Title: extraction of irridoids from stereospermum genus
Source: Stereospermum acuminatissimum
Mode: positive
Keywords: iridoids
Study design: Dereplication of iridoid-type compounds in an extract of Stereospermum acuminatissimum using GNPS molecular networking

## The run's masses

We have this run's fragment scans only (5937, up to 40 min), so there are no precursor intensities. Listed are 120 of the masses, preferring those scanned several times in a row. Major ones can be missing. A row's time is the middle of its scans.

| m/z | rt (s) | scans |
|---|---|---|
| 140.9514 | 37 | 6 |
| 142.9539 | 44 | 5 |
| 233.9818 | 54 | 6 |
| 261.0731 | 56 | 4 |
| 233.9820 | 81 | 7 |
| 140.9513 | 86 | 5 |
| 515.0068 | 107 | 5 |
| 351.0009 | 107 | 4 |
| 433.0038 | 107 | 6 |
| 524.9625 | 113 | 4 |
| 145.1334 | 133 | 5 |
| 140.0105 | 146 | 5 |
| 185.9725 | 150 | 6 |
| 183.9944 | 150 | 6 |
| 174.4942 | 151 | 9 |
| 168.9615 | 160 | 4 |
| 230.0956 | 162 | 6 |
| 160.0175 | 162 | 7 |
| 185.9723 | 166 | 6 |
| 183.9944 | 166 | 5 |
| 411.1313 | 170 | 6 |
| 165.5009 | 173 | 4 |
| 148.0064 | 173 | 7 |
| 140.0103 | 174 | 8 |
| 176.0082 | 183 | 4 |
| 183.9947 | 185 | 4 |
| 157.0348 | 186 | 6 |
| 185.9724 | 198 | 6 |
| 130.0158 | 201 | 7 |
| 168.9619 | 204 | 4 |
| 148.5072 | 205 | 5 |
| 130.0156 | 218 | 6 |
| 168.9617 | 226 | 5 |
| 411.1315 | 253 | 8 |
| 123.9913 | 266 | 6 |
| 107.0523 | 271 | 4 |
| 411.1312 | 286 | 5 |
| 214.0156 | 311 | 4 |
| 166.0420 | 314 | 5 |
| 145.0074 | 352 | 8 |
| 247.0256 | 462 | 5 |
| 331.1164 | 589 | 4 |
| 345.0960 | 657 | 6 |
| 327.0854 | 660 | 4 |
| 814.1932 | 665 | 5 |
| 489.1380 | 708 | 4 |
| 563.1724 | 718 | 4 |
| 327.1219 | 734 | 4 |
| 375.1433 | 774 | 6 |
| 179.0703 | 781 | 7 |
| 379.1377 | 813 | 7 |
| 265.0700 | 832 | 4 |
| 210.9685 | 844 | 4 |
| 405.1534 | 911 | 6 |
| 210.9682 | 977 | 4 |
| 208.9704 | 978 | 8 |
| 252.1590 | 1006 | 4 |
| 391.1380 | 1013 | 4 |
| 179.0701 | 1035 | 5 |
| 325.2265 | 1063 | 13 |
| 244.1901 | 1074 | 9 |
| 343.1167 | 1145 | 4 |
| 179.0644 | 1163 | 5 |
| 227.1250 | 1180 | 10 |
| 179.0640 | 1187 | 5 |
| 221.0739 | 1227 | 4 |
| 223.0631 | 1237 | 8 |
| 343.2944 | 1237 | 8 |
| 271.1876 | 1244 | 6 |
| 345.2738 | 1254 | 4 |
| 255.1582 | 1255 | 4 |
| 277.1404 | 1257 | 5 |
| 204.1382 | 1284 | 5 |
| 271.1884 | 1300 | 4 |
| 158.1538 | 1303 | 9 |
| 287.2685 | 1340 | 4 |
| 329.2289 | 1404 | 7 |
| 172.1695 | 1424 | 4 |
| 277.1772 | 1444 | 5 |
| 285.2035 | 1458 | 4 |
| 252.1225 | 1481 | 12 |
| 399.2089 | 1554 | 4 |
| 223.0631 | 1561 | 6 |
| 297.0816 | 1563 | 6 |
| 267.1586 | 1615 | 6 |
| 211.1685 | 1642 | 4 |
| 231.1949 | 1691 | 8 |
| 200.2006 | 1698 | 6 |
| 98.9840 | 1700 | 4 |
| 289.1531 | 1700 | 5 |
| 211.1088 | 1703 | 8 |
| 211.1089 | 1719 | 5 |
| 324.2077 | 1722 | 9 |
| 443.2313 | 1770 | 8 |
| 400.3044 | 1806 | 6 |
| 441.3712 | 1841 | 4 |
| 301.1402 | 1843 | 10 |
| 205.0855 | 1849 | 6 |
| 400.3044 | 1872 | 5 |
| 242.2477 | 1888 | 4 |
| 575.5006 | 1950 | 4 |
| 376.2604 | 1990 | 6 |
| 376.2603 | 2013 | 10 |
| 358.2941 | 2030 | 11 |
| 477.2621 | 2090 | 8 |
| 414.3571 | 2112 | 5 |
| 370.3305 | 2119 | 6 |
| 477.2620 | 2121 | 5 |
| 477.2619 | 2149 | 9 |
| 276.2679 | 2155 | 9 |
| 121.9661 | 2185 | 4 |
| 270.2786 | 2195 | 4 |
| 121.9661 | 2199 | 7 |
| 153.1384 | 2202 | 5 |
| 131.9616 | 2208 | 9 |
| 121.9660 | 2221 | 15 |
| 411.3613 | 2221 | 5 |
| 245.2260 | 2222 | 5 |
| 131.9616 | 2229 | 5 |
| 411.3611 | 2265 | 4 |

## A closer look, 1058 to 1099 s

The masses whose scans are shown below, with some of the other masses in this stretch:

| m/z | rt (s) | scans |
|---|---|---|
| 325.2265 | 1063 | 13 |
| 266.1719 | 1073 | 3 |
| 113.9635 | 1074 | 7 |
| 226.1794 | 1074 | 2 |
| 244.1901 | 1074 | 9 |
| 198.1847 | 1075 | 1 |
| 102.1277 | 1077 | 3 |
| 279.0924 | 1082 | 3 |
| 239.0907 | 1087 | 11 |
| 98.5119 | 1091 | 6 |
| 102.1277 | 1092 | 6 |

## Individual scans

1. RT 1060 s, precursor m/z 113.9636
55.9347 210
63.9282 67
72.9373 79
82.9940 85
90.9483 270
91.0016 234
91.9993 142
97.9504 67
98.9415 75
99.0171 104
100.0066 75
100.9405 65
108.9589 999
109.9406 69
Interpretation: Reads as inorganic or metal-containing ion. Confidence 0.80.

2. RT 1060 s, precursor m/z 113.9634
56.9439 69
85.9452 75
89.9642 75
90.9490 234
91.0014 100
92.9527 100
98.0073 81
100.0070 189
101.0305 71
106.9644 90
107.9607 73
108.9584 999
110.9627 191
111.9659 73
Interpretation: Reads as inorganic or metal-containing ion. Confidence 0.80.

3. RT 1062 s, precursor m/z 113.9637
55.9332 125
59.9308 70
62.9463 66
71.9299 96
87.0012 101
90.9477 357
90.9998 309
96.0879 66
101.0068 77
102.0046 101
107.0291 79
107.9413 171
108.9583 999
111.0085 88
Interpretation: Reads as inorganic or metal-containing ion. Confidence 0.80.

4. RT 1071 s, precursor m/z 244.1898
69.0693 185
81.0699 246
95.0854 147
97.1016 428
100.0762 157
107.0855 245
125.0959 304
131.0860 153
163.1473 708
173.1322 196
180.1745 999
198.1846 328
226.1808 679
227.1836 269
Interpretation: Ion C13H26NO3+, likely [M+H]+ of C13H25NO3; structure open. Confidence 0.91. Likely class: Fatty Acyls.
Chance of each structure for C13H25NO3 [M+H]+: 13-amino-13-oxotridecanoic acid, NC(=O)CCCCCCCCCCCC(=O)O (in silico), p=0.21 | not listed, p=0.79
Peaks: 69.0693: C5H9+ | 81.0699: C6H9+ | 95.0854: C7H11+ | 97.1016: C7H13+ | 100.0762: C5H10NO+ | 107.0855: C8H11+ | 125.0959: C8H13O+ | 131.0860: C10H11+ | 163.1473: C12H19+ | 173.1322: C13H17+ | 180.1745: C12H22N+ (CH2O2 + H2O lost) | 198.1846: C12H24NO+ (CH2O2 lost) | 226.1808: C13H24NO2+ (H2O lost)

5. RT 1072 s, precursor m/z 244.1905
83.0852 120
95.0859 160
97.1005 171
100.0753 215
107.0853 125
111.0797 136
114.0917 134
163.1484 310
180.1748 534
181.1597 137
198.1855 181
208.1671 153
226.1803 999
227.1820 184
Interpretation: Composition C13H26NO3+; not identified further. Confidence 1.00. Likely class: Fatty Acyls.
Peaks: 83.0852: C6H11+ | 95.0859: C7H11+ | 97.1005: C7H13+ | 100.0753: C5H10NO+ | 107.0853: C8H11+ | 111.0797: C7H11O+ | 114.0917: C6H12NO+ | 163.1484: C12H19+ | 180.1748: C12H22N+ (CH2O2 + H2O lost) | 181.1597: C12H21O+ (CH5NO2 lost) | 198.1855: C12H24NO+ (CH2O2 lost) | 226.1803: C13H24NO2+ (H2O lost)

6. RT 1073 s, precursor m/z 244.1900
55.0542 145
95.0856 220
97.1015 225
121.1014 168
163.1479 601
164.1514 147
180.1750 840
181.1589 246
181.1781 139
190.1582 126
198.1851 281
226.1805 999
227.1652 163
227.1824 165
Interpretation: Composition C13H26NO3+; not identified further. Confidence 1.00. Likely class: Fatty Acyls.
Peaks: 55.0542: C4H7+ | 95.0856: C7H11+ | 97.1015: C7H13+ | 121.1014: C9H13+ | 163.1479: C12H19+ | 180.1750: C12H22N+ (CH2O2 + H2O lost) | 181.1589: C12H21O+ (CH5NO2 lost) | 190.1582: C13H20N+ (3 H2O lost) | 198.1851: C12H24NO+ (CH2O2 lost) | 226.1805: C13H24NO2+ (H2O lost)

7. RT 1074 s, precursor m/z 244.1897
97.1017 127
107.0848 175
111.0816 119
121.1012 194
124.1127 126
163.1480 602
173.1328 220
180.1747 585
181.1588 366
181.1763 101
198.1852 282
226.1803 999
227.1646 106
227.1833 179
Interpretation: Composition C13H26NO3+; not identified further. Confidence 1.00. Likely class: Fatty Acyls.
Peaks: 97.1017: C7H13+ | 107.0848: C8H11+ | 121.1012: C9H13+ | 124.1127: C8H14N+ | 163.1480: C12H19+ | 173.1328: C13H17+ | 180.1747: C12H22N+ (CH2O2 + H2O lost) | 181.1588: C12H21O+ (CH5NO2 lost) | 198.1852: C12H24NO+ (CH2O2 lost) | 226.1803: C13H24NO2+ (H2O lost) | 227.1646: C13H23O3+ (NH3 lost)

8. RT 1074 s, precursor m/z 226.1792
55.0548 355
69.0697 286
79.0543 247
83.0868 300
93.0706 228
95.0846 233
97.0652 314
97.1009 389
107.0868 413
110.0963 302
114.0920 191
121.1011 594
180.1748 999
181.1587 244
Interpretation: Comes out with scan 4, and the two masses fit one molecule, C13H25NO3, as [M+H]+ there and [M+H-H2O]+ here. So this ion is probably C13H24NO2+.
Peaks: 55.0548: C4H7+ | 69.0697: C5H9+ | 79.0543: C6H7+ | 93.0706: C7H9+ | 95.0846: C7H11+ | 97.0652: C6H9O+ | 97.1009: C7H13+ | 110.0963: C7H12N+ | 114.0920: C6H12NO+ | 121.1011: C9H13+ | 180.1748: C12H22N+ (CH2O2 lost) | 181.1587: C12H21O+ (CH3NO lost)

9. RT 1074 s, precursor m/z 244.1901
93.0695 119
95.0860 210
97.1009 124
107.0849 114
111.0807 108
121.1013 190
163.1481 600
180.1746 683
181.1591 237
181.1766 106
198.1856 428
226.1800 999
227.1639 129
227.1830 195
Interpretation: Composition C13H26NO3+; not identified further. Confidence 1.00. Likely class: Fatty Acyls.
Peaks: 93.0695: C7H9+ | 95.0860: C7H11+ | 97.1009: C7H13+ | 107.0849: C8H11+ | 111.0807: C7H11O+ | 121.1013: C9H13+ | 163.1481: C12H19+ | 180.1746: C12H22N+ (CH2O2 + H2O lost) | 181.1591: C12H21O+ (CH5NO2 lost) | 198.1856: C12H24NO+ (CH2O2 lost) | 226.1800: C13H24NO2+ (H2O lost) | 227.1639: C13H23O3+ (NH3 lost)

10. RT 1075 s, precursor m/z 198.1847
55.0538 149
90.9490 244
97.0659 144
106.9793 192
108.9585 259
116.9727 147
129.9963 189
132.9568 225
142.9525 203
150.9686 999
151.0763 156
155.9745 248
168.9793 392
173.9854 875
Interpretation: Tentative composition C12H24NO+. Much of the strong signal is not assigned to this ion.

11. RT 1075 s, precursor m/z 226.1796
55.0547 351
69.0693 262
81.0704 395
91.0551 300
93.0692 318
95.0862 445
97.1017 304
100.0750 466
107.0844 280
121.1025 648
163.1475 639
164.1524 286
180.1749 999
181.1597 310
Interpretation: Comes out with scan 4, and together they fit one molecule, C13H25NO3, as [M+H]+ there and [M+H-H2O]+ here. So this ion is probably C13H24NO2+.
Peaks: 55.0547: C4H7+ | 69.0693: C5H9+ | 81.0704: C6H9+ | 91.0551: C7H7+ | 93.0692: C7H9+ | 95.0862: C7H11+ | 97.1017: C7H13+ | 100.0750: C5H10NO+ | 163.1475: C12H19+ (CH5NO2 lost) | 180.1749: C12H22N+ (CH2O2 lost) | 181.1597: C12H21O+ (CH3NO lost)

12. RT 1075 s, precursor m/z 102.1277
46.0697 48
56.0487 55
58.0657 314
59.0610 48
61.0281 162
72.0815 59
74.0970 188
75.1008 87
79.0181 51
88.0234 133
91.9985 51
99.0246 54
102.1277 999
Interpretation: Composition C6H16N+; not identified further. This scan alone may not settle the call.

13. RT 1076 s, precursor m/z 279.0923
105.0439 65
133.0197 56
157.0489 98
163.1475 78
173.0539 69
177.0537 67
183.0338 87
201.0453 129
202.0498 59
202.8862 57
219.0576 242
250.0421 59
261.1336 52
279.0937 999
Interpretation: Tentative composition C18H16OP+.

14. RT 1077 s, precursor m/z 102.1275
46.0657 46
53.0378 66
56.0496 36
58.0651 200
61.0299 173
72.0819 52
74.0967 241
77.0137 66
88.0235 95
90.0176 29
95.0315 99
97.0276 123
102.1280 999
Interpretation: Tentatively Triethylamine, CCN(CC)CC (C6H15N, [M+H]+).

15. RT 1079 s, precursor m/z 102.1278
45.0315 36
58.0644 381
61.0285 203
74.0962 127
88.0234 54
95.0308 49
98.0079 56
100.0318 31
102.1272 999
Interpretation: Tentatively Triethylamine, CCN(CC)CC (C6H15N, [M+H]+). Confidence 0.66. Likely class: Organonitrogen compounds. This scan alone may not settle the call.
Chance of each structure for C6H15N [M+H]+: Triethylamine, CCN(CC)CC, p=0.66 | not listed, p=0.34
Peaks: 58.0644: C3H8N+ (C3H8 lost) | 74.0962: C4H12N+ (C2H4 lost) | 102.1272: precursor

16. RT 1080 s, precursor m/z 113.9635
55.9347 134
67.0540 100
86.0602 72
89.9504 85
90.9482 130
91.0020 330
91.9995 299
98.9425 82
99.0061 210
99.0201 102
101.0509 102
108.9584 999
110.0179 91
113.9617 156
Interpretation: Reads as inorganic or metal-containing ion. Confidence 0.80.

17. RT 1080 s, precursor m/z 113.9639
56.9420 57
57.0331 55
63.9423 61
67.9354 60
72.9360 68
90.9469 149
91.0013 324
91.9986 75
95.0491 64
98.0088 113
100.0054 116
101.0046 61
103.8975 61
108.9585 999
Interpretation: Reads as inorganic or metal-containing ion. Confidence 0.80.

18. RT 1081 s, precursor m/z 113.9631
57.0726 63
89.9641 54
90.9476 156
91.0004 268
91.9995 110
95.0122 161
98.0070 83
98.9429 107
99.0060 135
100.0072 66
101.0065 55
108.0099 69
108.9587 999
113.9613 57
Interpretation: Reads as inorganic or metal-containing ion. Confidence 0.80.

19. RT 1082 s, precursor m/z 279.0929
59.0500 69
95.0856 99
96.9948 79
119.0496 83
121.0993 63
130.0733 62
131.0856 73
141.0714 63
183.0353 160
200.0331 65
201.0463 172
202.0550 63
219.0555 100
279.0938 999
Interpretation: Tentatively Triphenylphosphine oxide, O=P(c1ccccc1)(c1ccccc1)c1ccccc1 (C18H15OP, [M+H]+).

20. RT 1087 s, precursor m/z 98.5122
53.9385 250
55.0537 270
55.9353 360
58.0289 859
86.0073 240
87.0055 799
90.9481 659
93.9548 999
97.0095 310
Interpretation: No annotation.

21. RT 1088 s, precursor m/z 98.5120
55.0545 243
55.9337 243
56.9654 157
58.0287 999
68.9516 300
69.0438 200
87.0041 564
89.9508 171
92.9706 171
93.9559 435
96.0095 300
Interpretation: No annotation.

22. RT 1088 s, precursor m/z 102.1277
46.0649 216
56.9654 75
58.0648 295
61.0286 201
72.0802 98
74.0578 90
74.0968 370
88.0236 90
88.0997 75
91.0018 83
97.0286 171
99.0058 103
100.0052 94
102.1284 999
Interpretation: Tentative composition C6H16N+. The call may need more than this one scan.

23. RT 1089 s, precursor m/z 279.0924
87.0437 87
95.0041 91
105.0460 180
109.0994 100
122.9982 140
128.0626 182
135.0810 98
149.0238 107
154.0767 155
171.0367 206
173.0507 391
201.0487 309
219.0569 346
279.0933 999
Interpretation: Tentatively Triphenylphosphine oxide, O=P(c1ccccc1)(c1ccccc1)c1ccccc1 (C18H15OP, [M+H]+).

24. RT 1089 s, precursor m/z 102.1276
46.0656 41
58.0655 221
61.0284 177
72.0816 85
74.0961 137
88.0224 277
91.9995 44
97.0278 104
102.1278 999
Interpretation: Composition C6H16N+; not identified further.

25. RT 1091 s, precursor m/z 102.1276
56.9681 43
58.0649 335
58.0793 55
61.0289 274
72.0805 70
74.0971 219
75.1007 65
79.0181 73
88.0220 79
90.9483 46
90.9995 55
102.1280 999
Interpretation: Composition C6H16N+; not identified further. This scan alone may not settle the call.

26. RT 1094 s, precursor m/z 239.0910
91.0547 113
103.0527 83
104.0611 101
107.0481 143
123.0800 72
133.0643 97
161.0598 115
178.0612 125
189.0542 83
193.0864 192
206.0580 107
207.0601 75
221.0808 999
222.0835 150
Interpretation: Composition C12H15O5+; not identified further. Confidence 1.00.
Peaks: 91.0547: C7H7+ | 104.0611: C8H8+• | 123.0800: C8H11O+ | 133.0643: C9H9O+ | 161.0598: C10H9O2+ (C2H6O3 lost) | 189.0542: C11H9O3+ | 193.0864: C11H13O3+ (CH2O2 lost) | 206.0580: C11H10O4+• | 221.0808: C12H13O4+ (H2O lost)

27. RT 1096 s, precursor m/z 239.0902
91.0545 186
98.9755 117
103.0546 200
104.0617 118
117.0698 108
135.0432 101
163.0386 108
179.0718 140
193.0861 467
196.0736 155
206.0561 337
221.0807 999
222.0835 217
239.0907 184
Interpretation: Composition C12H15O5+; not identified further. Confidence 1.00.
Chance of each structure for C12H14O5 [M+H]+: 5,6-dimethoxymellein, COc1cc(O)c2c(c1OC)CC(C)OC2=O, p=0.09 | 3-(2-hydroxy-3,4-dimethoxyphenyl)but-2-enoic acid, COc1ccc(C(C)=CC(=O)O)c(O)c1OC, p=0.05 | COc1cc2c(c(O)c1OC)C(=O)OC(C)C2, p=0.05 | not listed, p=0.81
Peaks: 91.0545: C7H7+ | 103.0546: C8H7+ | 104.0617: C8H8+• | 117.0698: C9H9+ | 135.0432: C8H7O2+ | 163.0386: C9H7O3+ (C3H8O2 lost) | 193.0861: C11H13O3+ (CH2O2 lost) | 196.0736: C10H12O4+• | 221.0807: C12H13O4+ (H2O lost) | 239.0907: precursor

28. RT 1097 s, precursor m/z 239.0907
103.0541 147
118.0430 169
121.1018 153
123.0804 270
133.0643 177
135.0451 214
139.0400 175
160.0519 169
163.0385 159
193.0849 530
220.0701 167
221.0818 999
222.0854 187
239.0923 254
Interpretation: Composition C12H15O5+; not identified further. Confidence 1.00.
Peaks: 103.0541: C8H7+ | 121.1018: C9H13+ | 123.0804: C8H11O+ | 133.0643: C9H9O+ | 160.0519: C10H8O2+• | 163.0385: C9H7O3+ (C3H8O2 lost) | 221.0818: C12H13O4+ (H2O lost) | 239.0923: precursor

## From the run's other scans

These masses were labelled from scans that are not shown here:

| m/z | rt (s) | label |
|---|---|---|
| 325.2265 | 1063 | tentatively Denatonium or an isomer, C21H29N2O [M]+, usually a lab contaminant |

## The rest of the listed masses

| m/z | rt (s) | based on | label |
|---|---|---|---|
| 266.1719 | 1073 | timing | probably [M+Na]+ of the molecule that gives 244.1901 (C13H25NO3) |
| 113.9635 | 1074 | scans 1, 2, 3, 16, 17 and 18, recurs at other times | probably an inorganic or metal-containing ion (perhaps background, or a peak's tail) |
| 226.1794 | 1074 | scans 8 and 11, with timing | probably [M+H-H2O]+ of the molecule that gives 244.1901 (C13H25NO3) |
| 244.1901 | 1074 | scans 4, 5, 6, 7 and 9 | probably C13H25NO3 [M+H]+ |
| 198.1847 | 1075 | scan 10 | tentatively C12H24NO+ (the spectrum may be mixed) |
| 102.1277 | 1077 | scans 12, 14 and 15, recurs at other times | tentatively Triethylamine, C6H15N [M+H]+, usually a lab contaminant (perhaps background, or a peak's tail) |
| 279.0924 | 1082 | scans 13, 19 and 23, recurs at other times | tentatively Triphenylphosphine oxide, C18H15OP [M+H]+, usually a lab contaminant (perhaps background, or a peak's tail) |
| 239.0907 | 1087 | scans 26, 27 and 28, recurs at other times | C12H15O5+ (perhaps background, or a peak's tail) |
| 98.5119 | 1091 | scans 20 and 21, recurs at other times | unknown (perhaps background, or a peak's tail) |
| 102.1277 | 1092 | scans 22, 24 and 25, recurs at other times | tentatively C6H16N+ (perhaps background, or a peak's tail) |

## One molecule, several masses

- At 1074 s, 3 masses probably come from one molecule, C13H25NO3: 244.1901 [M+H]+, 266.1719 [M+Na]+ and 226.1794 [M+H-H2O]+.